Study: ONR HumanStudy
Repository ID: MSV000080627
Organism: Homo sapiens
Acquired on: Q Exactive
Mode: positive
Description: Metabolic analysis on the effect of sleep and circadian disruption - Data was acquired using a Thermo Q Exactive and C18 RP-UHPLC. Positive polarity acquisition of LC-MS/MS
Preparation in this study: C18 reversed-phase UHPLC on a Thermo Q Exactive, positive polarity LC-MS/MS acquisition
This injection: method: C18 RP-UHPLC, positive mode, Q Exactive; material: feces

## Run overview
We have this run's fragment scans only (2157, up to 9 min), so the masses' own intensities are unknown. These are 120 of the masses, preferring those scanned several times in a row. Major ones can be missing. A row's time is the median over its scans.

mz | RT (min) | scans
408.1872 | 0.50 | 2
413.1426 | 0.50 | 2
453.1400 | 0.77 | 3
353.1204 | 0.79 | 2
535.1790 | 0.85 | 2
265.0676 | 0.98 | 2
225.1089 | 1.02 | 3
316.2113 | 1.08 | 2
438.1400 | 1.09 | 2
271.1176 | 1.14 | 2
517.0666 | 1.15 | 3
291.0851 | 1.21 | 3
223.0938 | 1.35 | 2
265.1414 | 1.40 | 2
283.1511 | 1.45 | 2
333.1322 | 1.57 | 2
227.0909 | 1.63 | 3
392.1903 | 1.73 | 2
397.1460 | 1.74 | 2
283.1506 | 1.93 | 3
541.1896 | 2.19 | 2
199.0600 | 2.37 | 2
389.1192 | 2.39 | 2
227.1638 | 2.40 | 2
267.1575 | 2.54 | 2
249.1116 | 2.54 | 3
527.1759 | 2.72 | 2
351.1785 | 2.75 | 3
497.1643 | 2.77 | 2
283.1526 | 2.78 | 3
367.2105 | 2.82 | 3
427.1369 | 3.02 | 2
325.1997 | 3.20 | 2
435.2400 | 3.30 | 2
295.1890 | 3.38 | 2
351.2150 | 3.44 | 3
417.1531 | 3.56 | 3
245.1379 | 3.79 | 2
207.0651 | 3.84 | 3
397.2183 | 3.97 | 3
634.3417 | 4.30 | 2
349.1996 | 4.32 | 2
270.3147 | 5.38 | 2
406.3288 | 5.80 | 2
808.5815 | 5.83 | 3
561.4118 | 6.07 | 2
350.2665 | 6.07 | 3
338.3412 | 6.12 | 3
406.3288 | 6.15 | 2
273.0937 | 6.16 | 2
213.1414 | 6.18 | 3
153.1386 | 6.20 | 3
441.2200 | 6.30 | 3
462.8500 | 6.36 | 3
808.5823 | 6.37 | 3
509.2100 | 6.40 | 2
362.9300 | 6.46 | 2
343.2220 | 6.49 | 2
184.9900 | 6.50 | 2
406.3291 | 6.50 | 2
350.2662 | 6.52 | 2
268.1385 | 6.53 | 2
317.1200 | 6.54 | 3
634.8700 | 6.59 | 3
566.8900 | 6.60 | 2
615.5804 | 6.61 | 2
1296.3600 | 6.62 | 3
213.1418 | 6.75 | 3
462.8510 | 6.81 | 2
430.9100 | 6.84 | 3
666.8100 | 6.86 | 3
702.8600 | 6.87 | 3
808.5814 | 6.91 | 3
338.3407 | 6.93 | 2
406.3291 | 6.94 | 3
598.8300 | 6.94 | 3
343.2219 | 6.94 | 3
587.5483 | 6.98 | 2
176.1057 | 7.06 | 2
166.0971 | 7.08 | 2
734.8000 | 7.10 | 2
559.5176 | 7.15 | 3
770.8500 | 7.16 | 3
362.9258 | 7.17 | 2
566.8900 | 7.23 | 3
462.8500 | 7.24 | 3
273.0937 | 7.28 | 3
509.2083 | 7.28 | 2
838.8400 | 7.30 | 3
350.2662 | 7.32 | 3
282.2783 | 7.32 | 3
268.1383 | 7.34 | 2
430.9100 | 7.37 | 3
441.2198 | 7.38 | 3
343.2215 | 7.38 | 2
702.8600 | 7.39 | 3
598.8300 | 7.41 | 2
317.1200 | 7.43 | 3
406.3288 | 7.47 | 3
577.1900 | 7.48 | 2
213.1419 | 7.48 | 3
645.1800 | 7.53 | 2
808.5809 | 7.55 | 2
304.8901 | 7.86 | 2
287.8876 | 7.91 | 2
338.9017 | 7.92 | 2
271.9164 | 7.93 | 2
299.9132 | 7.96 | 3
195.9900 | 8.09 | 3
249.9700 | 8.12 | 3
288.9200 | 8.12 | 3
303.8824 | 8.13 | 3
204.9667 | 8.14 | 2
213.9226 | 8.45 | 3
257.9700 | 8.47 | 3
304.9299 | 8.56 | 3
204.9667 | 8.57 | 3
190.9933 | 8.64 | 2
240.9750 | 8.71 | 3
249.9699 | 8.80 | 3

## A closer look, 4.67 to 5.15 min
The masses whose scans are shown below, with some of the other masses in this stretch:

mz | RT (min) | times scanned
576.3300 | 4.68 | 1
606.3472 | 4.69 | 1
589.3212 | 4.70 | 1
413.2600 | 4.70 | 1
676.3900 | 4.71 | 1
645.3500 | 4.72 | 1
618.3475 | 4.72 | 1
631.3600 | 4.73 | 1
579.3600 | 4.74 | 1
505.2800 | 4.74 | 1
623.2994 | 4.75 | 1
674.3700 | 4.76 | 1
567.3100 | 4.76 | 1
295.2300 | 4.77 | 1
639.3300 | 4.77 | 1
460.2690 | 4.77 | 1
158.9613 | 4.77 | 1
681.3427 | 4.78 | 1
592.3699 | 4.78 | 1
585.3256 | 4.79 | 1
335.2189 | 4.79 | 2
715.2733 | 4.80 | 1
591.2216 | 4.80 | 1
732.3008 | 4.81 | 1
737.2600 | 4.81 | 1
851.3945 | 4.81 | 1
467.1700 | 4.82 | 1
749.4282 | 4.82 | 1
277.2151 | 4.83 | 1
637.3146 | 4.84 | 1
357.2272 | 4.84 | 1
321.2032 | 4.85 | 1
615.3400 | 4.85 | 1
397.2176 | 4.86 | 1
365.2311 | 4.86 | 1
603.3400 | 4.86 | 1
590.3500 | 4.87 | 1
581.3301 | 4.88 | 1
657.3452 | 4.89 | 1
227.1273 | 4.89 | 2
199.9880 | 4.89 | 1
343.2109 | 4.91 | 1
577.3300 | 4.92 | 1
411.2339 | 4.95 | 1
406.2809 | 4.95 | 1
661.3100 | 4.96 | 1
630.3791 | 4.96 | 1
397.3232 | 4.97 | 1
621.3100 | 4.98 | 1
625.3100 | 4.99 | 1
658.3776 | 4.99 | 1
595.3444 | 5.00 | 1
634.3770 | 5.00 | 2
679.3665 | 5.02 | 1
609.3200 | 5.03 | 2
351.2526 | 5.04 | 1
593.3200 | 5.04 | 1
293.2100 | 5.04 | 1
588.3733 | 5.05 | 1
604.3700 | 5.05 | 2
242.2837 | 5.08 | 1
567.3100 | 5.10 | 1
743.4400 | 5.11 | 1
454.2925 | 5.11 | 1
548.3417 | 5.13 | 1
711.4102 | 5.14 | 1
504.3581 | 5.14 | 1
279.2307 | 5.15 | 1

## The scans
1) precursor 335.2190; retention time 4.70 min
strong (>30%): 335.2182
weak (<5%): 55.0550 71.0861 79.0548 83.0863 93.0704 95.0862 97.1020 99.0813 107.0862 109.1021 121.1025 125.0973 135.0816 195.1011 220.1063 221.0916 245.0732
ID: Composition C20H31O4+; not identified further. A better scan would help confirm this.
Peak assignments: 335.2182 precursor; 195.1011 C11H15O3+; 135.0816 C9H11O+; 125.0973 C8H13O+; 121.1025 C9H13+; 109.1021 C8H13+; 107.0862 C8H11+; 99.0813 C6H11O+; 97.1020 C7H13+; 95.0862 C7H11+; 93.0704 C7H9+; 83.0863 C6H11+; 79.0548 C6H7+; 71.0861 C5H11+; 55.0550 C4H7+

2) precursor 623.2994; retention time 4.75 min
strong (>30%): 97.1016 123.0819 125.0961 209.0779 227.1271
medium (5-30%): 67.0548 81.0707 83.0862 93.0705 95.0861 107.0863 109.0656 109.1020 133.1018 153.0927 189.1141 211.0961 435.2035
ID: Ion formula probably C30H48NaO12+. Another ion of the same compound would help confirm this.
Peak assignments: 435.2035 C23H31O8+; 211.0961 C11H15O4+; 209.0779 C9H14NaO4+; 133.1018 C10H13+; 125.0961 C8H13O+; 109.1020 C8H13+; 109.0656 C7H9O+; 107.0863 C8H11+; 97.1016 C7H13+; 95.0861 C7H11+; 93.0705 C7H9+; 83.0862 C6H11+; 81.0707 C6H9+; 67.0548 C5H7+

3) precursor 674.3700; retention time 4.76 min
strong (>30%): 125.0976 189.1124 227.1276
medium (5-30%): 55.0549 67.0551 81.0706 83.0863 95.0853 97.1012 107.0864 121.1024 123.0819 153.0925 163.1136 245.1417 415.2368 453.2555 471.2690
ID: Small ions: 121.1024 C9H13+, 107.0864 C8H11+, 97.1012 C7H13+, 95.0853 C7H11+, 83.0863 C6H11+, 81.0706 C6H9+, 67.0551 C5H7+, 55.0549 C4H7+. Formula: undetermined. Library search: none.

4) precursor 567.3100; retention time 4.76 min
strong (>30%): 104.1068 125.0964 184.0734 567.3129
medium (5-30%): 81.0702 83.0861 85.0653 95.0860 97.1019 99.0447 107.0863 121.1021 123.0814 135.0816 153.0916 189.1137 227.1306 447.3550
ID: Small ions: 123.0814 C8H11O+, 121.1021 C9H13+, 107.0863 C8H11+, 104.1068 C5H14NO+, 97.1019 C7H13+, 95.0860 C7H11+, 83.0861 C6H11+, 81.0702 C6H9+. Possible markers: 104.1068 (choline). Formula: undetermined. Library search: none.

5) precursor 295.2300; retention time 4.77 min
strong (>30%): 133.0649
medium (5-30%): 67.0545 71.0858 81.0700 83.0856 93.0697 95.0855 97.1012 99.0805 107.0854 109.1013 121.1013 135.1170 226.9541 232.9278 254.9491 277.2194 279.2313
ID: C18H31O3+; most likely C18H30O3 as [M+H]+. No structure assigned.
Peak assignments: 135.1170 C10H15+; 133.0649 C9H9O+; 121.1013 C9H13+; 109.1013 C8H13+; 107.0854 C8H11+; 99.0805 C6H11O+; 97.1012 C7H13+; 95.0855 C7H11+; 93.0697 C7H9+; 83.0856 C6H11+; 81.0700 C6H9+; 71.0858 C5H11+; 67.0545 C5H7+

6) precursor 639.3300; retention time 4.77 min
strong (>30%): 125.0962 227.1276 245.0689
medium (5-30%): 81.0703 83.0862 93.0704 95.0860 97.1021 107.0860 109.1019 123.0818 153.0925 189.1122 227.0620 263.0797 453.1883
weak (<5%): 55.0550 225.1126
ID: Ion formula probably C31H52NaO12+.
Peak assignments: 227.1276 C12H19O4+; 225.1126 C12H17O4+; 189.1122 C9H17O4+; 125.0962 C8H13O+; 123.0818 C8H11O+; 109.1019 C8H13+; 107.0860 C8H11+; 97.1021 C7H13+; 95.0860 C7H11+; 93.0704 C7H9+; 83.0862 C6H11+; 81.0703 C6H9+; 55.0550 C4H7+

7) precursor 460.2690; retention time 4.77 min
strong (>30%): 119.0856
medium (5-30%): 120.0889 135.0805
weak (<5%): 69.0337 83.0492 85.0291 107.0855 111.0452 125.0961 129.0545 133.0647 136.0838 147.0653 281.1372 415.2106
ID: Small ions: 119.0856 C9H11+. Formula: undetermined. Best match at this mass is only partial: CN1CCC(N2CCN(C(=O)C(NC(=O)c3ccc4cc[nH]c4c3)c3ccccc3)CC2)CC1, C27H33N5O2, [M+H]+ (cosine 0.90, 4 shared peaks).

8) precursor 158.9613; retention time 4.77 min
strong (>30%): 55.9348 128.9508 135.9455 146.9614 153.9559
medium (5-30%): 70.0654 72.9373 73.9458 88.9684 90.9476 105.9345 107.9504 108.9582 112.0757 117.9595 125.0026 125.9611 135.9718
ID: Likely inorganic or metal-containing ion.

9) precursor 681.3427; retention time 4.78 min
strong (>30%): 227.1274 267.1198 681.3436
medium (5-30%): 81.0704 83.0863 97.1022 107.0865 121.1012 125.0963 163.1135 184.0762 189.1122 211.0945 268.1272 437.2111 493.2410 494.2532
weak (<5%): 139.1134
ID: Small ions: 121.1012 C9H13+, 107.0865 C8H11+, 97.1022 C7H13+, 83.0863 C6H11+, 81.0704 C6H9+. Formula: undetermined. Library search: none.

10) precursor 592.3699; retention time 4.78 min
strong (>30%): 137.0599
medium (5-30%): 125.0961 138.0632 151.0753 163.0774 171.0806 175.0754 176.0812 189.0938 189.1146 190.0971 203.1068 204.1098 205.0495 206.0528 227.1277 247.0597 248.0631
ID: C29H54NO11+; most likely C29H50O11 as [M+NH4]+. No structure assigned. A better scan would help confirm this.
Peak assignments: 247.0597 C13H11O5+; 227.1277 C12H19O4+; 205.0495 C11H9O4+; 203.1068 C13H15O2+; 175.0754 C11H11O2+; 171.0806 C12H11O+; 151.0753 C9H11O2+; 137.0599 C8H9O2+; 125.0961 C8H13O+

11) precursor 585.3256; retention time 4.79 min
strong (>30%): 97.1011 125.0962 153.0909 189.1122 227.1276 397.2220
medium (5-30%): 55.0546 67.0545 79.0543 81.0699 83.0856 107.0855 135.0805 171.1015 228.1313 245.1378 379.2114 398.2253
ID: Ion formula probably C30H49O11+.
Peak assignments: 397.2220 C21H33O7+; 379.2114 C21H31O6+; 245.1378 C12H21O5+; 227.1276 C12H19O4+; 189.1122 C9H17O4+; 171.1015 C9H15O3+; 153.0909 C9H13O2+; 135.0805 C9H11O+; 125.0962 C8H13O+; 107.0855 C8H11+; 97.1011 C7H13+; 83.0856 C6H11+; 81.0699 C6H9+; 79.0543 C6H7+; 67.0545 C5H7+; 55.0546 C4H7+

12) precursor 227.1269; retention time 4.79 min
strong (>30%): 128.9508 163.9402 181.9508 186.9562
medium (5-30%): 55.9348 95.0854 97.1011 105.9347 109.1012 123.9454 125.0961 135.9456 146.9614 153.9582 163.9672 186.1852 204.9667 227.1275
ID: Likely inorganic or metal-containing ion.

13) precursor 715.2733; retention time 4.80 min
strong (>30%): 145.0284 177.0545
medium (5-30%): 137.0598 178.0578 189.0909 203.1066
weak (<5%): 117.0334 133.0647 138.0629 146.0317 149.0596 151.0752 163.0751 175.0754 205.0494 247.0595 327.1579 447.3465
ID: Ion formula probably C40H43O12+. Class: Dibenzylbutane lignans.
Peak assignments: 203.1066 C13H15O2+; 189.0909 C12H13O2+; 177.0545 C10H9O3+; 151.0752 C9H11O2+; 145.0284 C9H5O2+; 137.0598 C8H9O2+

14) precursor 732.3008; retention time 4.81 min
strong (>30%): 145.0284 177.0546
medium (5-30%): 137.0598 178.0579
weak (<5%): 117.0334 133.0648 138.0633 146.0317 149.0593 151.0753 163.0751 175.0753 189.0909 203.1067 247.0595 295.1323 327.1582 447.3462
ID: [M+NH4]+ of C40H42O12; best candidate, uncertain: COc1cc(C=CC(=O)OCC(Cc2ccc(O)c(OC)c2)C(COC(=O)C=Cc2ccc(O)c(OC)c2)Cc2ccc(O)c(OC)c2)ccc1O. Class: Dibenzylbutane lignans.
Peak assignments: 203.1067 C13H15O2+; 177.0546 C10H9O3+; 145.0284 C9H5O2+; 137.0598 C8H9O2+
Structure candidates for C40H42O12 [M+NH4]+, most likely first: 0.65 COc1cc(C=CC(=O)OCC(Cc2ccc(O)c(OC)c2)C(COC(=O)C=Cc2ccc(O)c(OC)c2)Cc2ccc(O)c(OC)c2)ccc1O; 0.07 COc1ccc(C=CC(=O)OCC(Cc2ccc(O)c(OC)c2)C(COC(=O)C=Cc2ccc(O)c(OC)c2)Cc2ccc(O)c(OC)c2)cc1O; 0.28 none of these

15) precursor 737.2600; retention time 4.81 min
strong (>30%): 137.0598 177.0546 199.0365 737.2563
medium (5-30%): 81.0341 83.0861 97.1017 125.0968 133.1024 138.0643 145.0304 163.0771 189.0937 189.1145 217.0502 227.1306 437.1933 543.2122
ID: Elutes with scan 14, and together they fit one molecule, C40H42O12, as [M+NH4]+ there and [M+Na]+ here. [M+Na]+ of C40H42O12; a weak lead is COc1cc(C=CC(=O)OCC(Cc2ccc(O)c(OC)c2)C(COC(=O)C=Cc2ccc(O)c(OC)c2)Cc2ccc(O)c(OC)c2)ccc1O or something close to it.
Peak assignments: 737.2563 precursor; 217.0502 C12H9O4+; 199.0365 C10H8NaO3+; 177.0546 C10H9O3+; 137.0598 C8H9O2+; 133.1024 C10H13+; 125.0968 C8H13O+; 97.1017 C7H13+; 83.0861 C6H11+; 81.0341 C5H5O+
Structure candidates for C40H42O12 [M+Na]+, most likely first: 0.32 COc1cc(C=CC(=O)OCC(Cc2ccc(O)c(OC)c2)C(COC(=O)C=Cc2ccc(O)c(OC)c2)Cc2ccc(O)c(OC)c2)ccc1O; 0.68 none of these

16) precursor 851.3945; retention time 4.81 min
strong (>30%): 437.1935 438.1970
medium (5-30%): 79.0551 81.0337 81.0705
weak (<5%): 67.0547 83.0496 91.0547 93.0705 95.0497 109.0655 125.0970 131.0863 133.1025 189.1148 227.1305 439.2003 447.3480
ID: Ion formula probably C48H60NaO12+. A better scan would help confirm this.
Peak assignments: 83.0496 C5H7O+; 81.0705 C6H9+; 81.0337 C5H5O+; 79.0551 C6H7+

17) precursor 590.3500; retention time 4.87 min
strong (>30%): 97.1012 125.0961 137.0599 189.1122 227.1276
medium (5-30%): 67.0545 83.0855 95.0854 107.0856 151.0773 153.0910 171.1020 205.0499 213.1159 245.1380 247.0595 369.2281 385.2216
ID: Ion formula probably C29H52NO11+.
Peak assignments: 385.2216 C20H33O7+; 369.2281 C20H33O6+; 247.0595 C13H11O5+; 245.1380 C12H21O5+; 227.1276 C12H19O4+; 205.0499 C11H9O4+; 189.1122 C9H17O4+; 171.1020 C9H15O3+; 153.0910 C9H13O2+; 137.0599 C8H9O2+; 125.0961 C8H13O+; 107.0856 C8H11+; 97.1012 C7H13+; 95.0854 C7H11+; 83.0855 C6H11+; 67.0545 C5H7+

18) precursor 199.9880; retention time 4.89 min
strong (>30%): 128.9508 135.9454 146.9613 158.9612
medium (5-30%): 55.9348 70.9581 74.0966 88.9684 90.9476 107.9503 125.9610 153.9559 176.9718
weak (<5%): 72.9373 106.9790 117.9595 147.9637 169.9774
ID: Likely inorganic or metal-containing ion.

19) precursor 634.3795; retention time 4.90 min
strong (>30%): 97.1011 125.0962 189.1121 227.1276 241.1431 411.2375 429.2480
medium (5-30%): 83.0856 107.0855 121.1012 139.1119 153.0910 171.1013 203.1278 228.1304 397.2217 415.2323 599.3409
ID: Ion formula probably C31H56NO12+.
Peak assignments: 599.3409 C31H51O11+ (H2O + NH3 lost); 429.2480 C22H37O8+; 415.2323 C21H35O8+; 411.2375 C22H35O7+; 397.2217 C21H33O7+; 241.1431 C13H21O4+; 227.1276 C12H19O4+; 203.1278 C10H19O4+; 189.1121 C9H17O4+; 171.1013 C9H15O3+; 153.0910 C9H13O2+; 139.1119 C9H15O+; 125.0962 C8H13O+; 121.1012 C9H13+; 107.0855 C8H11+; 97.1011 C7H13+; 83.0856 C6H11+

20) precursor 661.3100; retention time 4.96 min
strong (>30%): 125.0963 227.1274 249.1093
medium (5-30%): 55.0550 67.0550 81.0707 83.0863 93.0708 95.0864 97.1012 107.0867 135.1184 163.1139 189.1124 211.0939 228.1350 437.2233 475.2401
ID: Small ions: 107.0867 C8H11+, 97.1012 C7H13+, 95.0864 C7H11+, 93.0708 C7H9+, 83.0863 C6H11+, 81.0707 C6H9+, 67.0550 C5H7+, 55.0550 C4H7+. Formula: undetermined. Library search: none.

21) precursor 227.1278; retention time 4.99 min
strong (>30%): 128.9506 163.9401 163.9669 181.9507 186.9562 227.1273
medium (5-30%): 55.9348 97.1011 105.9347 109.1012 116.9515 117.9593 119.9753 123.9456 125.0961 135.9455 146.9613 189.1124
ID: Composition C12H19O4+; not identified further. May be an in-source fragment. Much of the strong signal is not assigned to this ion.

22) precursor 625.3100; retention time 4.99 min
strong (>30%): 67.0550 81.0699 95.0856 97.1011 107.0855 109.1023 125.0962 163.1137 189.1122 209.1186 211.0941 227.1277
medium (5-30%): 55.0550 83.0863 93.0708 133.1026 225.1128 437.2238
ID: Small ions: 109.1023 C8H13+, 107.0855 C8H11+, 97.1011 C7H13+, 95.0856 C7H11+, 93.0708 C7H9+, 83.0863 C6H11+, 81.0699 C6H9+, 67.0550 C5H7+, 55.0550 C4H7+. Formula: undetermined. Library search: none.

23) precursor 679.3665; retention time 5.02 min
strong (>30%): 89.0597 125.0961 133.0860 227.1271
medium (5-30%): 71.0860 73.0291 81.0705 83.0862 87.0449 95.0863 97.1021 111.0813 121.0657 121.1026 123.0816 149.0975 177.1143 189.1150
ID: Small ions: 123.0816 C8H11O+, 121.0657 C8H9O+, 111.0813 C7H11O+, 97.1021 C7H13+, 95.0863 C7H11+, 89.0597 C4H9O2+, 87.0449 C4H7O2+, 83.0862 C6H11+, 81.0705 C6H9+, 73.0291 C3H5O2+, 71.0860 C5H11+. Possible markers: 89.0597 (polyethylene glycol unit). Formula: undetermined. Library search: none.

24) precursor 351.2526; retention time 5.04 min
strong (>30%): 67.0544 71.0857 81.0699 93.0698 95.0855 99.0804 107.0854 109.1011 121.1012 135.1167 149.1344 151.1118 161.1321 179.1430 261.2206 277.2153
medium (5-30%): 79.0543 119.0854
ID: Formula candidates: C21H35O4+, score 0.67. The first would be C21H34O4 as [M+H]+. Assuming C21H35O4+: assigned ions: 277.2153 C18H29O2+, 261.2206 C18H29O+, 179.1430 C12H19O+, 161.1321 C12H17+, 151.1118 C10H15O+, 135.1167 C10H15+, 121.1012 C9H13+, 119.0854 C9H11+, 109.1011 C8H13+, 107.0854 C8H11+, 99.0804 C6H11O+, 95.0855 C7H11+, 93.0698 C7H9+, 81.0699 C6H9+, 79.0543 C6H7+, 71.0857 C5H11+, 67.0544 C5H7+. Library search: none.

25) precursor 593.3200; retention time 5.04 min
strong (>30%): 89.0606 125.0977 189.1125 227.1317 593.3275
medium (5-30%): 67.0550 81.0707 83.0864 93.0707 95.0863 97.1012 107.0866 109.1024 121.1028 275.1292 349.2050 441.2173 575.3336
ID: Small ions: 109.1024 C8H13+, 107.0866 C8H11+, 97.1012 C7H13+, 95.0863 C7H11+, 93.0707 C7H9+, 89.0606 C4H9O2+, 83.0864 C6H11+, 81.0707 C6H9+, 67.0550 C5H7+. Possible markers: 89.0606 (polyethylene glycol unit). Formula: undetermined. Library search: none.

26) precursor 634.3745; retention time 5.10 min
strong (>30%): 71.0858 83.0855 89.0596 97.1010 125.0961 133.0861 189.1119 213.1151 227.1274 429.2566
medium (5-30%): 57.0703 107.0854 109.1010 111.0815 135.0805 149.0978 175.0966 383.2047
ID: Ion formula probably C31H56NO12+. A better scan would help confirm this.
Peak assignments: 383.2047 C20H31O7+; 227.1274 C12H19O4+; 189.1119 C9H17O4+; 175.0966 C8H15O4+; 135.0805 C9H11O+; 133.0861 C6H13O3+; 125.0961 C8H13O+; 111.0815 C7H11O+; 109.1010 C8H13+; 107.0854 C8H11+; 97.1010 C7H13+; 89.0596 C4H9O2+; 83.0855 C6H11+; 71.0858 C5H11+; 57.0703 C4H9+

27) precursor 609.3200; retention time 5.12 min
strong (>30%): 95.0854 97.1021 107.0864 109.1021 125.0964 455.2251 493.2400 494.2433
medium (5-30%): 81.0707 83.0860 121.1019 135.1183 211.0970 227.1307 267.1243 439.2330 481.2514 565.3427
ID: Ion formula probably C30H50NaO11+. Another ion of the same compound would help confirm this.
Peak assignments: 493.2400 C24H38NaO9+; 267.1243 C14H19O5+; 211.0970 C11H15O4+; 125.0964 C8H13O+; 121.1019 C9H13+; 109.1021 C8H13+; 107.0864 C8H11+; 97.1021 C7H13+; 95.0854 C7H11+; 83.0860 C6H11+; 81.0707 C6H9+

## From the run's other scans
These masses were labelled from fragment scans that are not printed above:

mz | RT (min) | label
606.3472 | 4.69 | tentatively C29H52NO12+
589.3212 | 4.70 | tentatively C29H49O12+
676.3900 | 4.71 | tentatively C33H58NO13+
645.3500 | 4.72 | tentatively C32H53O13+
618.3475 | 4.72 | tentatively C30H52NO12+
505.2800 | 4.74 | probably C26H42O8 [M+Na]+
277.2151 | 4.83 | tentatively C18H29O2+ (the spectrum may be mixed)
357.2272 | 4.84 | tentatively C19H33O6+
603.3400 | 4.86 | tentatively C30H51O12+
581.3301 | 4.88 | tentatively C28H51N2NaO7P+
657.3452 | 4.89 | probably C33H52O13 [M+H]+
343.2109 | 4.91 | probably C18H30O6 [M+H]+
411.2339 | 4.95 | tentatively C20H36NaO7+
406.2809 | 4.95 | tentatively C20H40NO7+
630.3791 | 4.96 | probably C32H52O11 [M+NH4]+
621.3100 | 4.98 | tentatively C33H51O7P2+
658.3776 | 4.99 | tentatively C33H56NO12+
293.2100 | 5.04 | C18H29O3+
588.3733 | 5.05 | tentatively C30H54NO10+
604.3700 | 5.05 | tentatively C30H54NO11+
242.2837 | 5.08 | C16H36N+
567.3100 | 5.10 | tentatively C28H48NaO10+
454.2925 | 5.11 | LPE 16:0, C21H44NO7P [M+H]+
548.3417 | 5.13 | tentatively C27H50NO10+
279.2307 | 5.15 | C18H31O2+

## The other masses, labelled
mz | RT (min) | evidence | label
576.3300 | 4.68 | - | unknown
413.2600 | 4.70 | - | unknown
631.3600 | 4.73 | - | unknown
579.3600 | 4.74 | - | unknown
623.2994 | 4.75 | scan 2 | tentatively C30H48NaO12+
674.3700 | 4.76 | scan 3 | unknown
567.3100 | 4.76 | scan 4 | unknown
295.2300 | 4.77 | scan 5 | probably C18H30O3 [M+H]+
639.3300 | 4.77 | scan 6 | tentatively C31H52NaO12+
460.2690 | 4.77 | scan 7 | unknown
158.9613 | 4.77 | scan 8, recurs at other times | probably an inorganic or metal-containing ion (perhaps background, or a peak's tail)
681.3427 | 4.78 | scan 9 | unknown
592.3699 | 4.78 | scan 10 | probably C29H50O11 [M+NH4]+
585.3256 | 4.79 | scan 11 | tentatively C30H49O11+
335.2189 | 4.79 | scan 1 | probably C20H31O4+
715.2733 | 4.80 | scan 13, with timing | probably [M+H]+ of the molecule that gives 732.3008 (C40H42O12)
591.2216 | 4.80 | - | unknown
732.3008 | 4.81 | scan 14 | tentatively COc1cc(C=CC(=O)OCC(Cc2ccc(O)c(OC)c2)C(COC(=O)C=Cc2ccc(O)c(OC)c2)Cc2ccc(O)c(OC)c2)ccc1O, C40H42O12 [M+NH4]+
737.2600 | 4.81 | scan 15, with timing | probably [M+Na]+ of the molecule that gives 732.3008 (C40H42O12)
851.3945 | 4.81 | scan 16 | tentatively C48H60NaO12+
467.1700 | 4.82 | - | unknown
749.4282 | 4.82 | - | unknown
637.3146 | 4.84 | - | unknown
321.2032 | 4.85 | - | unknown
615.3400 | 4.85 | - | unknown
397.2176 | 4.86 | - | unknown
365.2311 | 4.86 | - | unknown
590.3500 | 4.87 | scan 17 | tentatively C29H52NO11+
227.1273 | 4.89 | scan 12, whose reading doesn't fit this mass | unknown
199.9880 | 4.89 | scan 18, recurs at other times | probably an inorganic or metal-containing ion (perhaps background, or a peak's tail)
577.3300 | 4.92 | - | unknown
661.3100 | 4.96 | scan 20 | unknown
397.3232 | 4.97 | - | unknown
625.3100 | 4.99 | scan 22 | unknown
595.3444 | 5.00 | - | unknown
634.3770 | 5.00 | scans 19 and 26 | tentatively C31H56NO12+
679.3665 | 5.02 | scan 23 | unknown
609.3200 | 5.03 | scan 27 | tentatively C30H50NaO11+
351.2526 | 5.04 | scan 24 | unknown
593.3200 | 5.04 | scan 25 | unknown
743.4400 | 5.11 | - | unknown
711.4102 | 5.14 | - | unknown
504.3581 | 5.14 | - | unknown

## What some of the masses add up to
- At 4.81 min, 3 masses probably come from one molecule, tentatively COc1cc(C=CC(=O)OCC(Cc2ccc(O)c(OC)c2)C(COC(=O)C=Cc2ccc(O)c(OC)c2)Cc2ccc(O)c(OC)c2)ccc1O (C40H42O12): 732.3008 [M+NH4]+, 715.2733 [M+H]+ and 737.2600 [M+Na]+.